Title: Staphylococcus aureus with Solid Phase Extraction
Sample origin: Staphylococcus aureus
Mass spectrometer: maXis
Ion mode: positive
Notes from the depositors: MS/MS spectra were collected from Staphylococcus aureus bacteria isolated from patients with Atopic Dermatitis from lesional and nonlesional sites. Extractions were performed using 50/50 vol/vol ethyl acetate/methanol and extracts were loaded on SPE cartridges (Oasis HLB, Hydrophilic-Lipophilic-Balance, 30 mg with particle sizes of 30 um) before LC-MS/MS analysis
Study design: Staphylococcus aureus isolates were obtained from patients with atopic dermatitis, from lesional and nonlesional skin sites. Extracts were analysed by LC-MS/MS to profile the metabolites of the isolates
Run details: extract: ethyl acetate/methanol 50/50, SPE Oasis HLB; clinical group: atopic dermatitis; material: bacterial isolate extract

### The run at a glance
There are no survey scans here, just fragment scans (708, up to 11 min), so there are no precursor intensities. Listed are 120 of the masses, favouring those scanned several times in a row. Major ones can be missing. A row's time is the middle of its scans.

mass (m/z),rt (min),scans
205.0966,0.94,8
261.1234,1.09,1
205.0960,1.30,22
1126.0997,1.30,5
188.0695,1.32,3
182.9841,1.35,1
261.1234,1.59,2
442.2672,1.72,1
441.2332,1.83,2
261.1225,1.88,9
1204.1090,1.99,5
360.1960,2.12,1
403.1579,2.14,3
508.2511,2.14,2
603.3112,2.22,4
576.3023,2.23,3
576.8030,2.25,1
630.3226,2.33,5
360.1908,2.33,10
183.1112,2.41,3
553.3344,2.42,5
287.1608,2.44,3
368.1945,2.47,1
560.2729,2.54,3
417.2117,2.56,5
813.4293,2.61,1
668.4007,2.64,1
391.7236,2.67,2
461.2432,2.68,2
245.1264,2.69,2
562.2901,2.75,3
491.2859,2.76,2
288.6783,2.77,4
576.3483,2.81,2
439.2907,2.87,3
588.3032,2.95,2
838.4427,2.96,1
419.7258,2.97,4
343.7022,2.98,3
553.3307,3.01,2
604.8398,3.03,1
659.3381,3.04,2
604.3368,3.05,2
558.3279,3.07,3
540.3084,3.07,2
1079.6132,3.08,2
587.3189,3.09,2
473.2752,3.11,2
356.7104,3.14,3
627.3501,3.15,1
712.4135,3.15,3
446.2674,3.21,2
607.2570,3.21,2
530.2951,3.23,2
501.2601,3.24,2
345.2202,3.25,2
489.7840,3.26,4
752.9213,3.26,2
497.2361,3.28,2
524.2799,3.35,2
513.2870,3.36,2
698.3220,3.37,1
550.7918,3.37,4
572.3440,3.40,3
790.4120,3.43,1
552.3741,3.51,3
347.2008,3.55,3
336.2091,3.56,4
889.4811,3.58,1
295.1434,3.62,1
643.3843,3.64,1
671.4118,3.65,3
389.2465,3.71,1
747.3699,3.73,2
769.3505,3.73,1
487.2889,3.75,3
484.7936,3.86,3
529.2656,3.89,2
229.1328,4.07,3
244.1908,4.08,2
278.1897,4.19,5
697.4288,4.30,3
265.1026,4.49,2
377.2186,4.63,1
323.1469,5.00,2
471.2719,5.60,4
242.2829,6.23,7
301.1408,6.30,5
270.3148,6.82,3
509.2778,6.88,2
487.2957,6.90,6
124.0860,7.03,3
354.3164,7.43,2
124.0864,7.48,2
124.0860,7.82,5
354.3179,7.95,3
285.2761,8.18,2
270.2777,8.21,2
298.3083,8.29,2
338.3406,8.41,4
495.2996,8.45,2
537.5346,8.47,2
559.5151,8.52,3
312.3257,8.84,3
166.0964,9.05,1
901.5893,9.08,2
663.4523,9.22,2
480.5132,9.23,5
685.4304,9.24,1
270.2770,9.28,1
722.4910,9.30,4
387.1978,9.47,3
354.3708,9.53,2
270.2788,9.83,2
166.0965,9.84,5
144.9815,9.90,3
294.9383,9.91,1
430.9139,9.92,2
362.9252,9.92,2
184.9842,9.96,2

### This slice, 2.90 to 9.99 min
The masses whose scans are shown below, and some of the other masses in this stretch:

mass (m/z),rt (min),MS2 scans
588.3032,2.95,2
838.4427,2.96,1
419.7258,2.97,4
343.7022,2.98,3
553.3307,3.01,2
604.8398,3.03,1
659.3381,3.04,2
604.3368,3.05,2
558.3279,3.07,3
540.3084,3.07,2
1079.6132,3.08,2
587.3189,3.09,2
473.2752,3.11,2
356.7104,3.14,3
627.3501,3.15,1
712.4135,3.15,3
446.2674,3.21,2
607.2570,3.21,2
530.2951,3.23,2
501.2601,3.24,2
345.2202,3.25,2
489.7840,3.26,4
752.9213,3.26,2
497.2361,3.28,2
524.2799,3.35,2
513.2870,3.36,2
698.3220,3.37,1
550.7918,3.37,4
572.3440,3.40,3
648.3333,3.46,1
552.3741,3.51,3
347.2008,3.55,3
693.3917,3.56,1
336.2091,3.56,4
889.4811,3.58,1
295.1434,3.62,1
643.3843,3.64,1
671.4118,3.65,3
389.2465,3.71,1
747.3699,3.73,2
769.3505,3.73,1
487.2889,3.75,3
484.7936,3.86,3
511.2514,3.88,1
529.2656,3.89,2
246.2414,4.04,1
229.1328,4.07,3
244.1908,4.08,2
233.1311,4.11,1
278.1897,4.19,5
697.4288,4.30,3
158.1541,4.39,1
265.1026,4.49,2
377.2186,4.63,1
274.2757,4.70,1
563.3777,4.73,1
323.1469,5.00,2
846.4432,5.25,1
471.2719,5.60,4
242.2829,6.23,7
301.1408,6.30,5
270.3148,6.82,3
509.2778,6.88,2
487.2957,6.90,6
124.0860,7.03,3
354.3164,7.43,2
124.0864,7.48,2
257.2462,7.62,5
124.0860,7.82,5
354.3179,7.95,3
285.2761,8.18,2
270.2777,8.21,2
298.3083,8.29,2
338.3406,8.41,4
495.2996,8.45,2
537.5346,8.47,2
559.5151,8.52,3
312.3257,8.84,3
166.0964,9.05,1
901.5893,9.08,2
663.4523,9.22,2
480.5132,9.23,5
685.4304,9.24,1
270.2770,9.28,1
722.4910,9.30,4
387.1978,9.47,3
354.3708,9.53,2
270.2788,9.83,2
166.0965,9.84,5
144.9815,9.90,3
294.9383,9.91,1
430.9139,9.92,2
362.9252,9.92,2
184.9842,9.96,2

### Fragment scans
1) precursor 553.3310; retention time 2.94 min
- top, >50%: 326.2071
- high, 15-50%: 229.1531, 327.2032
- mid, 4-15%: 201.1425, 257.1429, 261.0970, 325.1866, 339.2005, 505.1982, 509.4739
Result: Tentatively CCC(C)C(NC(=O)C(N)CC(N)=O)C(=O)N1CCCC1C(=O)N1CCCC1C(=O)NC(CC(C)C)C(=O)O or a related isomer (C26H44N6O7, [M+H]+).
Fragment ions: 229.1531 C11H21N2O3+; 257.1429 C7H21N4O6+; 325.1866 C15H25N4O4+
Structure candidates for C26H44N6O7 [M+H]+, most likely first: CCC(C)C(NC(=O)C(N)CC(N)=O)C(=O)N1CCCC1C(=O)N1CCCC1C(=O)NC(CC(C)C)C(=O)O, p=17%; CC(C)CC(NC(=O)C1CCCN1C(=O)C1CCCN1C(=O)C(NC(=O)C(N)CCC(N)=O)C(C)C)C(=O)O (in silico), p=5%; CCC(C)C(NC(=O)C1CCCN1C(=O)C1CCCN1C(=O)C(NC(=O)C(N)CC(N)=O)C(C)CC)C(=O)O (in silico), p=3%; something else, p=75%

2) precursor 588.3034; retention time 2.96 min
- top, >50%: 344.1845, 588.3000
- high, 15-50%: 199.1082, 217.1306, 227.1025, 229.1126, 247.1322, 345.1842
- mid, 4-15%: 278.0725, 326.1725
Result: Likely formula C29H41N5O8 ([M+H]+, ion C29H42N5O8+). A better scan would help confirm this.
Fragment ions: 199.1082 C9H15N2O3+; 227.1025 C10H15N2O4+; 229.1126 C5H17N4O6+; 247.1322 C15H19O3+; 344.1845 C20H26NO4+; 345.1842 C24H25O2+; 588.3000 precursor

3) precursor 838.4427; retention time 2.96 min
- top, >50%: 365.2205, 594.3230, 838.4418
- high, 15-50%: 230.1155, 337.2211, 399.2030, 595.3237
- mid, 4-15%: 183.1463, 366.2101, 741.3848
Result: Likely formula C41H59N9O10 ([M+H]+, ion C41H60N9O10+).
Structure candidates for C41H59N9O10 [M+H]+, most likely first: CCC(C)C(NC(=O)C1CCCN1C(=O)CNC(=O)C1CCCN1C(=O)C(Cc1ccccc1)NC(=O)C1CCCN1)C(=O)N1CCCC1C(=O)NC(CC(N)=O)C(=O)O, p=52%; CC(C)CC(NC(=O)C1CCCN1C(=O)CNC(=O)C1CCCN1C(=O)C(Cc1ccccc1)NC(=O)C1CCCN1)C(=O)N1CCCC1C(=O)NC(CC(N)=O)C(=O)O (in silico), p=5%; something else, p=43%

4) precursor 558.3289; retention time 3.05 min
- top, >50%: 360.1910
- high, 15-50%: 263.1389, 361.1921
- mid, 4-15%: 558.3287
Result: [M+H]+ of C29H43N5O6; probably CC(C)C(N)C(=O)NC(C(=O)N1CCCC1C(=O)N1CCCC1C(=O)NC(Cc1ccccc1)C(=O)O)C(C)C or a near isomer.
Fragment ions: 263.1389 C14H19N2O3+; 360.1910 C19H26N3O4+; 558.3287 precursor

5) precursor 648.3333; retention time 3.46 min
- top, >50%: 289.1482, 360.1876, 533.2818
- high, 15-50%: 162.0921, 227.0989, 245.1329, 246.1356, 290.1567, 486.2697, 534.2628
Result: Tentative composition C35H46N5O7+. A better scan would help confirm this.
Fragment ions: 162.0921 C10H12NO+; 227.0989 C5H15N4O6+; 245.1329 C19H17+; 246.1356 C12H16N5O+; 289.1482 C11H21N4O5+; 534.2628 C30H36N3O6+

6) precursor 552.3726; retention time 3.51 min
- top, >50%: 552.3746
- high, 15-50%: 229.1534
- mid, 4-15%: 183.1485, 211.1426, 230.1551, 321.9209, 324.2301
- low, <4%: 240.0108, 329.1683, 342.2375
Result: Tentative composition C28H50N5O6+.
Fragment ions: 183.1485 C10H19N2O+; 211.1426 C11H19N2O2+; 229.1534 C11H21N2O3+; 324.2301 C17H30N3O3+; 329.1683 C15H25N2O6+; 552.3746 precursor
Structure candidates for C28H49N5O6 [M+H]+, most likely first: CCC(C)C(N)C(=O)N1CCCC1C(=O)NC(C(=O)N1CCCC1C(=O)NC(C(=O)O)C(C)CC)C(C)CC (in silico), p=20%; something else, p=80%

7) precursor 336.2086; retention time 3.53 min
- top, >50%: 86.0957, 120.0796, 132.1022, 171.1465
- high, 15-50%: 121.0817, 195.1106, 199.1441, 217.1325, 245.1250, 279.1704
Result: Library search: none. Formula: undetermined. Small ions: 86.0957 C5H12N+. Commonly read as 86.0957 (leucine or isoleucine immonium), though other structures fit.

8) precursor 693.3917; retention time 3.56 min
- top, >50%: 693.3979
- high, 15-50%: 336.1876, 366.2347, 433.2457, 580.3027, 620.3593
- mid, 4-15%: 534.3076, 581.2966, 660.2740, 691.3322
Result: Tentatively CC(C)CC(NC(=O)C(Cc1ccccc1)NC(=O)C1CCCN1C(=O)C1CCCN1C(=O)C(NC(=O)C(N)C(C)C)C(C)C)C(=O)O or a related isomer (C35H54N6O7, [M+Na]+). Likely class: Polypeptides. This ion alone may not settle the call.

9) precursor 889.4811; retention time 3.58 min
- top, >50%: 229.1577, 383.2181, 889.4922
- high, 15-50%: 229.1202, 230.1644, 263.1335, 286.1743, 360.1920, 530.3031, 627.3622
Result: Tentatively CCC(C)C(NC(=O)C1CCCN1C(=O)CNC(=O)C1CCCN1C(=O)C(Cc1ccccc1)NC(=O)C1CCCN1C(=O)C(Cc1ccc(O)cc1)NC(=O)C(N)C(C)C)C(=O)O or a related isomer (C46H64N8O10, [M+H]+). A better scan would help confirm this.
Fragment ions: 229.1577 C16H21O+; 230.1644 C14H20N3+
Structure candidates for C46H64N8O10 [M+H]+, most likely first: CCC(C)C(NC(=O)C1CCCN1C(=O)CNC(=O)C1CCCN1C(=O)C(Cc1ccccc1)NC(=O)C1CCCN1C(=O)C(Cc1ccc(O)cc1)NC(=O)C(N)C(C)C)C(=O)O, p=34%; something else, p=66%

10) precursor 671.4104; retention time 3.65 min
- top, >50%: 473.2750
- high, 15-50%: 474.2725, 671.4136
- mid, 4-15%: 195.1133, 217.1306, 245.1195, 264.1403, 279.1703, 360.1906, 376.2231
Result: Tentatively CC(C)CC(NC(=O)C(Cc1ccccc1)NC(=O)C1CCCN1C(=O)C1CCCN1C(=O)C(NC(=O)C(N)C(C)C)C(C)C)C(=O)O or a related isomer (C35H54N6O7, [M+H]+). Likely class: Polypeptides.
Fragment ions: 195.1133 C10H15N2O2+; 474.2725 C24H36N5O5+; 671.4136 precursor

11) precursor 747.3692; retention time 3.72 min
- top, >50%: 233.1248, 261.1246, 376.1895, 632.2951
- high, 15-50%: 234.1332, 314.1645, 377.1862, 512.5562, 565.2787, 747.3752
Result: Likely formula C39H50N6O9 ([M+H]+, ion C39H51N6O9+). A better scan would help confirm this.
Fragment ions: 233.1248 C8H17N4O4+; 632.2951 C35H42N3O8+; 747.3752 precursor

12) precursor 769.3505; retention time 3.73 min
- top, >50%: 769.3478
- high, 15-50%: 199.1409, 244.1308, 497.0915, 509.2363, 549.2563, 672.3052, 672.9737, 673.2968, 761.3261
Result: Comes out with scan 11, and the two masses fit one molecule, C39H50N6O9, as [M+H]+ there and [M+Na]+ here. That would make the ion C39H50N6NaO9+.
Fragment ions: 199.1409 C8H20N2NaO2+; 497.0915 C25H18N2NaO8+; 769.3478 precursor

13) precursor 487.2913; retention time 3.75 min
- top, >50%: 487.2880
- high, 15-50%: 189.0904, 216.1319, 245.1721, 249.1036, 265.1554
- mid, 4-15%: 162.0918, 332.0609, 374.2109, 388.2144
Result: Likely formula C26H38N4O5 ([M+H]+, ion C26H39N4O5+). A better scan would help confirm this.
Fragment ions: 162.0918 C10H12NO+; 189.0904 C12H13O2+; 216.1319 C9H18N3O3+; 245.1721 C13H25O4+; 249.1036 C16H13N2O+; 374.2109 C25H28NO2+; 487.2880 precursor

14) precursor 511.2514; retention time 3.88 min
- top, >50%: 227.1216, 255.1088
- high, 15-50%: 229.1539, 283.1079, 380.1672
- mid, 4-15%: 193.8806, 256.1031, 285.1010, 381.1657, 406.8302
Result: Likely formula C27H34N4O6 ([M+H]+, ion C27H35N4O6+). A better scan would help confirm this.
Fragment ions: 227.1216 C7H19N2O6+; 229.1539 C11H21N2O3+; 255.1088 C10H15N4O4+; 283.1079 C16H15N2O3+

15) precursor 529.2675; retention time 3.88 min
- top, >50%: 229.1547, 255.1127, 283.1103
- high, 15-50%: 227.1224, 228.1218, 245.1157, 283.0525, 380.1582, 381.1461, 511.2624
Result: Tentative composition C27H37N4O7+. This ion alone may not settle the call.
Fragment ions: 227.1224 C7H19N2O6+; 228.1218 C11H18NO4+; 229.1547 C11H21N2O3+; 245.1157 C15H17O3+; 255.1127 C15H15N2O2+; 283.1103 C21H15O+; 380.1582 C21H22N3O4+

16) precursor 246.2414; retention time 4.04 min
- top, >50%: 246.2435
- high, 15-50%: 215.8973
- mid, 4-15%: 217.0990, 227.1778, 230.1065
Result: Tentative composition C14H32NO2+. A better scan would help confirm this.

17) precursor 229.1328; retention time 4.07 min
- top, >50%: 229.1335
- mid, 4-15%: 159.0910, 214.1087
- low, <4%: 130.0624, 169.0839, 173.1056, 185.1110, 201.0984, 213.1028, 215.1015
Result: [M+H]+ of C14H16N2O; best candidate, uncertain: 7-methoxy-1,2,3,4-tetrahydroacridin-9-amine, COc1ccc2nc3c(c(N)c2c1)CCCC3.
Fragment ions: 159.0910 C10H11N2+; 173.1056 C11H13N2+; 213.1028 C13H13N2O+; 229.1335 precursor
Structure candidates for C14H16N2O [M+H]+, most likely first: 7-methoxy-1,2,3,4-tetrahydroacridin-9-amine, COc1ccc2nc3c(c(N)c2c1)CCCC3, p=65%; something else, p=35%

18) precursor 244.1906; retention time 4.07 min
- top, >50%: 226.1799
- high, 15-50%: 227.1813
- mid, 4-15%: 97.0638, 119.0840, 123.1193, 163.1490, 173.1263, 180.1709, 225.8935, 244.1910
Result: Likely formula C13H25NO3 ([M+H]+, ion C13H26NO3+). A better scan would help confirm this.
Fragment ions: 97.0638 C6H9O+; 119.0840 C9H11+; 163.1490 C12H19+; 226.1799 C13H24NO2+; 244.1910 precursor

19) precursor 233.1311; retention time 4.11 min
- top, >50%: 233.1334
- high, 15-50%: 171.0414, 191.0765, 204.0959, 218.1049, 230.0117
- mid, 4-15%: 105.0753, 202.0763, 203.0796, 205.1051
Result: The ion is C18H17+. A better scan would help confirm this. Much of the strong signal is not assigned to this ion.

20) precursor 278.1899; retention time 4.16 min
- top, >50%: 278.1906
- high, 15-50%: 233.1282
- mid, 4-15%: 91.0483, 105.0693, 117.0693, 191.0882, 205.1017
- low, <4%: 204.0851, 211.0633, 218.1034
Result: The ion is C20H24N+. A better scan would help confirm this.

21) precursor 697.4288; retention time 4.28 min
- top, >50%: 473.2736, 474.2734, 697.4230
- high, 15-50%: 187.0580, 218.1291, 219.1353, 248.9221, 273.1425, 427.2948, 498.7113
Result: Likely formula C37H56N6O7 ([M+H]+, ion C37H57N6O7+). Likely class: Polypeptides. A better scan would help confirm this.
Fragment ions: 218.1291 C12H16N3O+; 697.4230 precursor

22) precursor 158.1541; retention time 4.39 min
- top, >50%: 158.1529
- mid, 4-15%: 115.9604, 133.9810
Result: Tentative composition C9H20NO+. A better scan would help confirm this.

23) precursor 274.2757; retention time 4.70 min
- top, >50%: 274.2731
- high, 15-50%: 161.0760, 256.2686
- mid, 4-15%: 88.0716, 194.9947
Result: Tentative composition C16H36NO2+.

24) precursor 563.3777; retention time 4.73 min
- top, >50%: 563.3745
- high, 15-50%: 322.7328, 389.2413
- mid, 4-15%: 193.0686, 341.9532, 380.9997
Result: Tentative composition C27H56NaO10+. This ion alone may not settle the call.

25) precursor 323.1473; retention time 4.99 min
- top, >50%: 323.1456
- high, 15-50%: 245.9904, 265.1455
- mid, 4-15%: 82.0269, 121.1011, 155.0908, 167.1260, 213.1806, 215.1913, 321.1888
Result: Tentative composition C15H24NaO6+. A better scan would help confirm this.

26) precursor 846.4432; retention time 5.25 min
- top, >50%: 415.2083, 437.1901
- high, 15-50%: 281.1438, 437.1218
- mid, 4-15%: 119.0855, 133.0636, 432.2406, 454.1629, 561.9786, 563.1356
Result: Tentative composition C48H64NO12+. This ion alone may not settle the call.
Fragment ions: 119.0855 C9H11+; 133.0636 C9H9O+; 437.1218 C24H21O8+; 454.1629 C28H24NO5+

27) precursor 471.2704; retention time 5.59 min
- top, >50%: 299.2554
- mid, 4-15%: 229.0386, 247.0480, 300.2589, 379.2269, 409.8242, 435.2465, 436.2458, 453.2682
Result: Likely the lipid LPG 15:0 (C21H43O9P, [M+H]+).
Fragment ions: 299.2554 C18H35O3+; 435.2465 C21H40O7P+

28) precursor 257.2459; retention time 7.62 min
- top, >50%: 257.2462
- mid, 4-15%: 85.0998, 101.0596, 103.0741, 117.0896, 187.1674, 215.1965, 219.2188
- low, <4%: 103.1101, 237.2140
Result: Likely formula C16H32O2 ([M+H]+, ion C16H33O2+). Likely class: Fatty Acyls.
Fragment ions: 85.0998 C6H13+; 101.0596 C5H9O2+; 103.0741 C5H11O2+; 103.1101 C6H15O+; 117.0896 C6H13O2+; 187.1674 C11H23O2+; 257.2462 precursor

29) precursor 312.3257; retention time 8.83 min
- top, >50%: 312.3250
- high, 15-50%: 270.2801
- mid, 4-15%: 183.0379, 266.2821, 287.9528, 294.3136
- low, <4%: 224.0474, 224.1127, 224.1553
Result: The ion is C20H42NO+.
Fragment ions: 266.2821 C18H36N+; 270.2801 C17H36NO+; 294.3136 C20H40N+; 312.3250 precursor

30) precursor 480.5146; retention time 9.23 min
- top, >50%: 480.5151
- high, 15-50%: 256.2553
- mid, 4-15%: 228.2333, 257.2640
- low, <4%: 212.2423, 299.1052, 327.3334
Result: Tentative composition C32H66NO+. A better scan would help confirm this.

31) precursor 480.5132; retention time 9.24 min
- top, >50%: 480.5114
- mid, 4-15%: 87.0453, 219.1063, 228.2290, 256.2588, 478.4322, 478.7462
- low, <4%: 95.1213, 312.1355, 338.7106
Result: Tentative composition C32H66NO+. A better scan would help confirm this.

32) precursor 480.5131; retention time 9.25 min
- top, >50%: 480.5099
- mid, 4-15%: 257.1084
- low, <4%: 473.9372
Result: The ion is C32H66NO+. A better scan would help confirm this.

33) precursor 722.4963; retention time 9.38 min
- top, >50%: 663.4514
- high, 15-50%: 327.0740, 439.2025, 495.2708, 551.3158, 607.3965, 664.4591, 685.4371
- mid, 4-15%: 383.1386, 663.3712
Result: Tentative composition C44H69NO5P+.
Fragment ions: 327.0740 C18H16O4P+; 439.2025 C26H32O4P+; 663.4514 C42H64O4P+

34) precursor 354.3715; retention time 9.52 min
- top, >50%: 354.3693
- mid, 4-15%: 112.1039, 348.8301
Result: Tentative composition C23H48NO+. A better scan would help confirm this.

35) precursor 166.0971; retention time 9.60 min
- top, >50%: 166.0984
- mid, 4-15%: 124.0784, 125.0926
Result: Likely formula C8H11N3O ([M+H]+, ion C8H12N3O+). Likely class: Organonitrogen compounds. A better scan would help confirm this.

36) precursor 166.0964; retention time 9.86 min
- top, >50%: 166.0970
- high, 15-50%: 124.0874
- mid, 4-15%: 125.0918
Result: Tentative composition C8H12N3O+.
Fragment ions: 124.0874 C6H10N3+; 166.0970 precursor

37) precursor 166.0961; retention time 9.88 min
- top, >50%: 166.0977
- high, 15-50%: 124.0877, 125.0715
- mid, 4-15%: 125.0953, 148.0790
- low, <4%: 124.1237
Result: Tentative composition C8H12N3O+. A better scan would help confirm this.

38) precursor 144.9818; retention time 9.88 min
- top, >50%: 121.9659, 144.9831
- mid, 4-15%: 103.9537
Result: The ion is C5H2N2NaS+. A better scan would help confirm this. Much of the strong signal is not assigned to this ion.

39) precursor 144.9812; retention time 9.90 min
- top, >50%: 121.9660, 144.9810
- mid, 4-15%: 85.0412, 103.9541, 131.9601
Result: Likely inorganic or metal-containing ion.

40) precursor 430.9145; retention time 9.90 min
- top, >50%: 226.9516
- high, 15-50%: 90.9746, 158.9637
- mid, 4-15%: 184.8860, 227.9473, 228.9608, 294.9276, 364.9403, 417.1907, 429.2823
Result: Likely salt cluster ion.

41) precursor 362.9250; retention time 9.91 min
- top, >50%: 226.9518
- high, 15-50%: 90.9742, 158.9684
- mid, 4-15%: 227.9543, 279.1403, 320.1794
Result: Likely salt cluster ion.

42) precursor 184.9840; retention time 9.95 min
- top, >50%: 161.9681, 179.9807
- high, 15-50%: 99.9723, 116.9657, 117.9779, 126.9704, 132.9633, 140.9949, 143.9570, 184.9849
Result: Likely inorganic or metal-containing ion. A better scan would help confirm this.

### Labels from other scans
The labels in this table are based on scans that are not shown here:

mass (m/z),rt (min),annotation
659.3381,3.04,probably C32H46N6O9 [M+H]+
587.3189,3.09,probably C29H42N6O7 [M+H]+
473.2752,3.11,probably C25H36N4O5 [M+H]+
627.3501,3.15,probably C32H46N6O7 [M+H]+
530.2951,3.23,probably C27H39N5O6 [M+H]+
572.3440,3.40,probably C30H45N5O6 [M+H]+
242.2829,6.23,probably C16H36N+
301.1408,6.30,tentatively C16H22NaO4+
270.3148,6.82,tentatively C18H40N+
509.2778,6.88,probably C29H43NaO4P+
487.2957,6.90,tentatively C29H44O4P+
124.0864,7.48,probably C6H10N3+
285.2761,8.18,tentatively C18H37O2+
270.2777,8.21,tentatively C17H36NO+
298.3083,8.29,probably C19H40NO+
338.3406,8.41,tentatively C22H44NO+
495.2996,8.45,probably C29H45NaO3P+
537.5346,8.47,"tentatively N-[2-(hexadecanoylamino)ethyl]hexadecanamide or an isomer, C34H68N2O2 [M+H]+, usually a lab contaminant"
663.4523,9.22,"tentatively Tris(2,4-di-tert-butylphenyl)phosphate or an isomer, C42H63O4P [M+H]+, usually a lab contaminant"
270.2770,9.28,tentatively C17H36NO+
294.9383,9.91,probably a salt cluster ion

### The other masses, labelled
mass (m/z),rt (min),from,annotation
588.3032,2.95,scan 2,probably C29H41N5O8 [M+H]+
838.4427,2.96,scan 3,probably C41H59N9O10 [M+H]+
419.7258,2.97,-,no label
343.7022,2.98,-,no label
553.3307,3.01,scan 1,"tentatively CCC(C)C(NC(=O)C(N)CC(N)=O)C(=O)N1CCCC1C(=O)N1CCCC1C(=O)NC(CC(C)C)C(=O)O or an isomer, C26H44N6O7 [M+H]+"
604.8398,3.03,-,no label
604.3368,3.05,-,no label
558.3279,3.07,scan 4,"likely CC(C)C(N)C(=O)NC(C(=O)N1CCCC1C(=O)N1CCCC1C(=O)NC(Cc1ccccc1)C(=O)O)C(C)C or an isomer, C29H43N5O6 [M+H]+"
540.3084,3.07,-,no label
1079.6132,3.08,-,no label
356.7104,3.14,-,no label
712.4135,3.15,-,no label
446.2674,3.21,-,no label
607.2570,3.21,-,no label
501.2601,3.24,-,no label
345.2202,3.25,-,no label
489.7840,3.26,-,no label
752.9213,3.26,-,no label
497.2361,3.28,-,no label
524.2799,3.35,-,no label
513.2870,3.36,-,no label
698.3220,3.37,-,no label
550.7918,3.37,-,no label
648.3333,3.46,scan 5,tentatively C35H46N5O7+
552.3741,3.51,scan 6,tentatively C28H50N5O6+
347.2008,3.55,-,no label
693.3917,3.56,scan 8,"tentatively CC(C)CC(NC(=O)C(Cc1ccccc1)NC(=O)C1CCCN1C(=O)C1CCCN1C(=O)C(NC(=O)C(N)C(C)C)C(C)C)C(=O)O or an isomer, C35H54N6O7 [M+Na]+"
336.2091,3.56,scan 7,no label
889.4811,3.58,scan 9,"tentatively CCC(C)C(NC(=O)C1CCCN1C(=O)CNC(=O)C1CCCN1C(=O)C(Cc1ccccc1)NC(=O)C1CCCN1C(=O)C(Cc1ccc(O)cc1)NC(=O)C(N)C(C)C)C(=O)O or an isomer, C46H64N8O10 [M+H]+"
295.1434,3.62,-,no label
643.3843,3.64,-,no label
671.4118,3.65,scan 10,"tentatively CC(C)CC(NC(=O)C(Cc1ccccc1)NC(=O)C1CCCN1C(=O)C1CCCN1C(=O)C(NC(=O)C(N)C(C)C)C(C)C)C(=O)O or an isomer, C35H54N6O7 [M+H]+"
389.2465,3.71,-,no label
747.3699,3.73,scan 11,probably C39H50N6O9 [M+H]+
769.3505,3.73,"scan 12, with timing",probably [M+Na]+ of the molecule that gives 747.3699 (C39H50N6O9)
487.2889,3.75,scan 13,probably C26H38N4O5 [M+H]+
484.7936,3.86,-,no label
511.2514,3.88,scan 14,probably C27H34N4O6 [M+H]+
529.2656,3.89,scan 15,tentatively C27H37N4O7+
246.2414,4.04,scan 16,tentatively C14H32NO2+
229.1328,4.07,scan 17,"tentatively 7-methoxy-1,2,3,4-tetrahydroacridin-9-amine, C14H16N2O [M+H]+"
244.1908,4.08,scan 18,probably C13H25NO3 [M+H]+
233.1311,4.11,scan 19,probably C18H17+ (the spectrum may be mixed)
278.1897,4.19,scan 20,probably C20H24N+
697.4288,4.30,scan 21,probably C37H56N6O7 [M+H]+
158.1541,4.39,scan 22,tentatively C9H20NO+
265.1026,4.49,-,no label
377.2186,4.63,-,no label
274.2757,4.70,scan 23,tentatively C16H36NO2+
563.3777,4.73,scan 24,tentatively C27H56NaO10+
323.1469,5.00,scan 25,tentatively C15H24NaO6+
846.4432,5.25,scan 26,tentatively C48H64NO12+
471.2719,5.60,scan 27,"likely LPG 15:0, C21H43O9P [M+H]+"
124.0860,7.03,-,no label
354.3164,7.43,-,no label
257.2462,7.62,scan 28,probably C16H32O2 [M+H]+
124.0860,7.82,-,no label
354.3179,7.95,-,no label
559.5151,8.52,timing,"probably [M+Na]+ of the molecule that gives 537.5346 (tentatively N-[2-(hexadecanoylamino)ethyl]hexadecanamide or an isomer), usually a lab contaminant"
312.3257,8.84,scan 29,C20H42NO+
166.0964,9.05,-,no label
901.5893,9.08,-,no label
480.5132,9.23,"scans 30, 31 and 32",tentatively C32H66NO+
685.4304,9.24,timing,"probably [M+Na]+ of the molecule that gives 663.4523 (tentatively Tris(2,4-di-tert-butylphenyl)phosphate or an isomer), usually a lab contaminant"
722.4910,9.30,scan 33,tentatively C44H69NO5P+
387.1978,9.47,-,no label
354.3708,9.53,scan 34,tentatively C23H48NO+
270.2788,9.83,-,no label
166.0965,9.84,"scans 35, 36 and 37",probably C8H11N3O [M+H]+
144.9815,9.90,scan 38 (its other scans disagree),probably C5H2N2NaS+ (the spectrum may be mixed)
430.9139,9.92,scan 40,probably a salt cluster ion
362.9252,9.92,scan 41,probably a salt cluster ion
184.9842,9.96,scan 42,probably an inorganic or metal-containing ion

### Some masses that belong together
- At 3.73 min, 2 masses probably come from one molecule, C39H50N6O9: 747.3699 [M+H]+ and 769.3505 [M+Na]+.
- At 8.47 min, 2 masses probably come from one molecule, tentatively N-[2-(hexadecanoylamino)ethyl]hexadecanamide or an isomer (C34H68N2O2), usually a lab contaminant: 537.5346 [M+H]+ and 559.5151 [M+Na]+.
- At 9.22 min, 2 masses probably come from one molecule, tentatively Tris(2,4-di-tert-butylphenyl)phosphate or an isomer (C42H63O4P), usually a lab contaminant: 663.4523 [M+H]+ and 685.4304 [M+Na]+.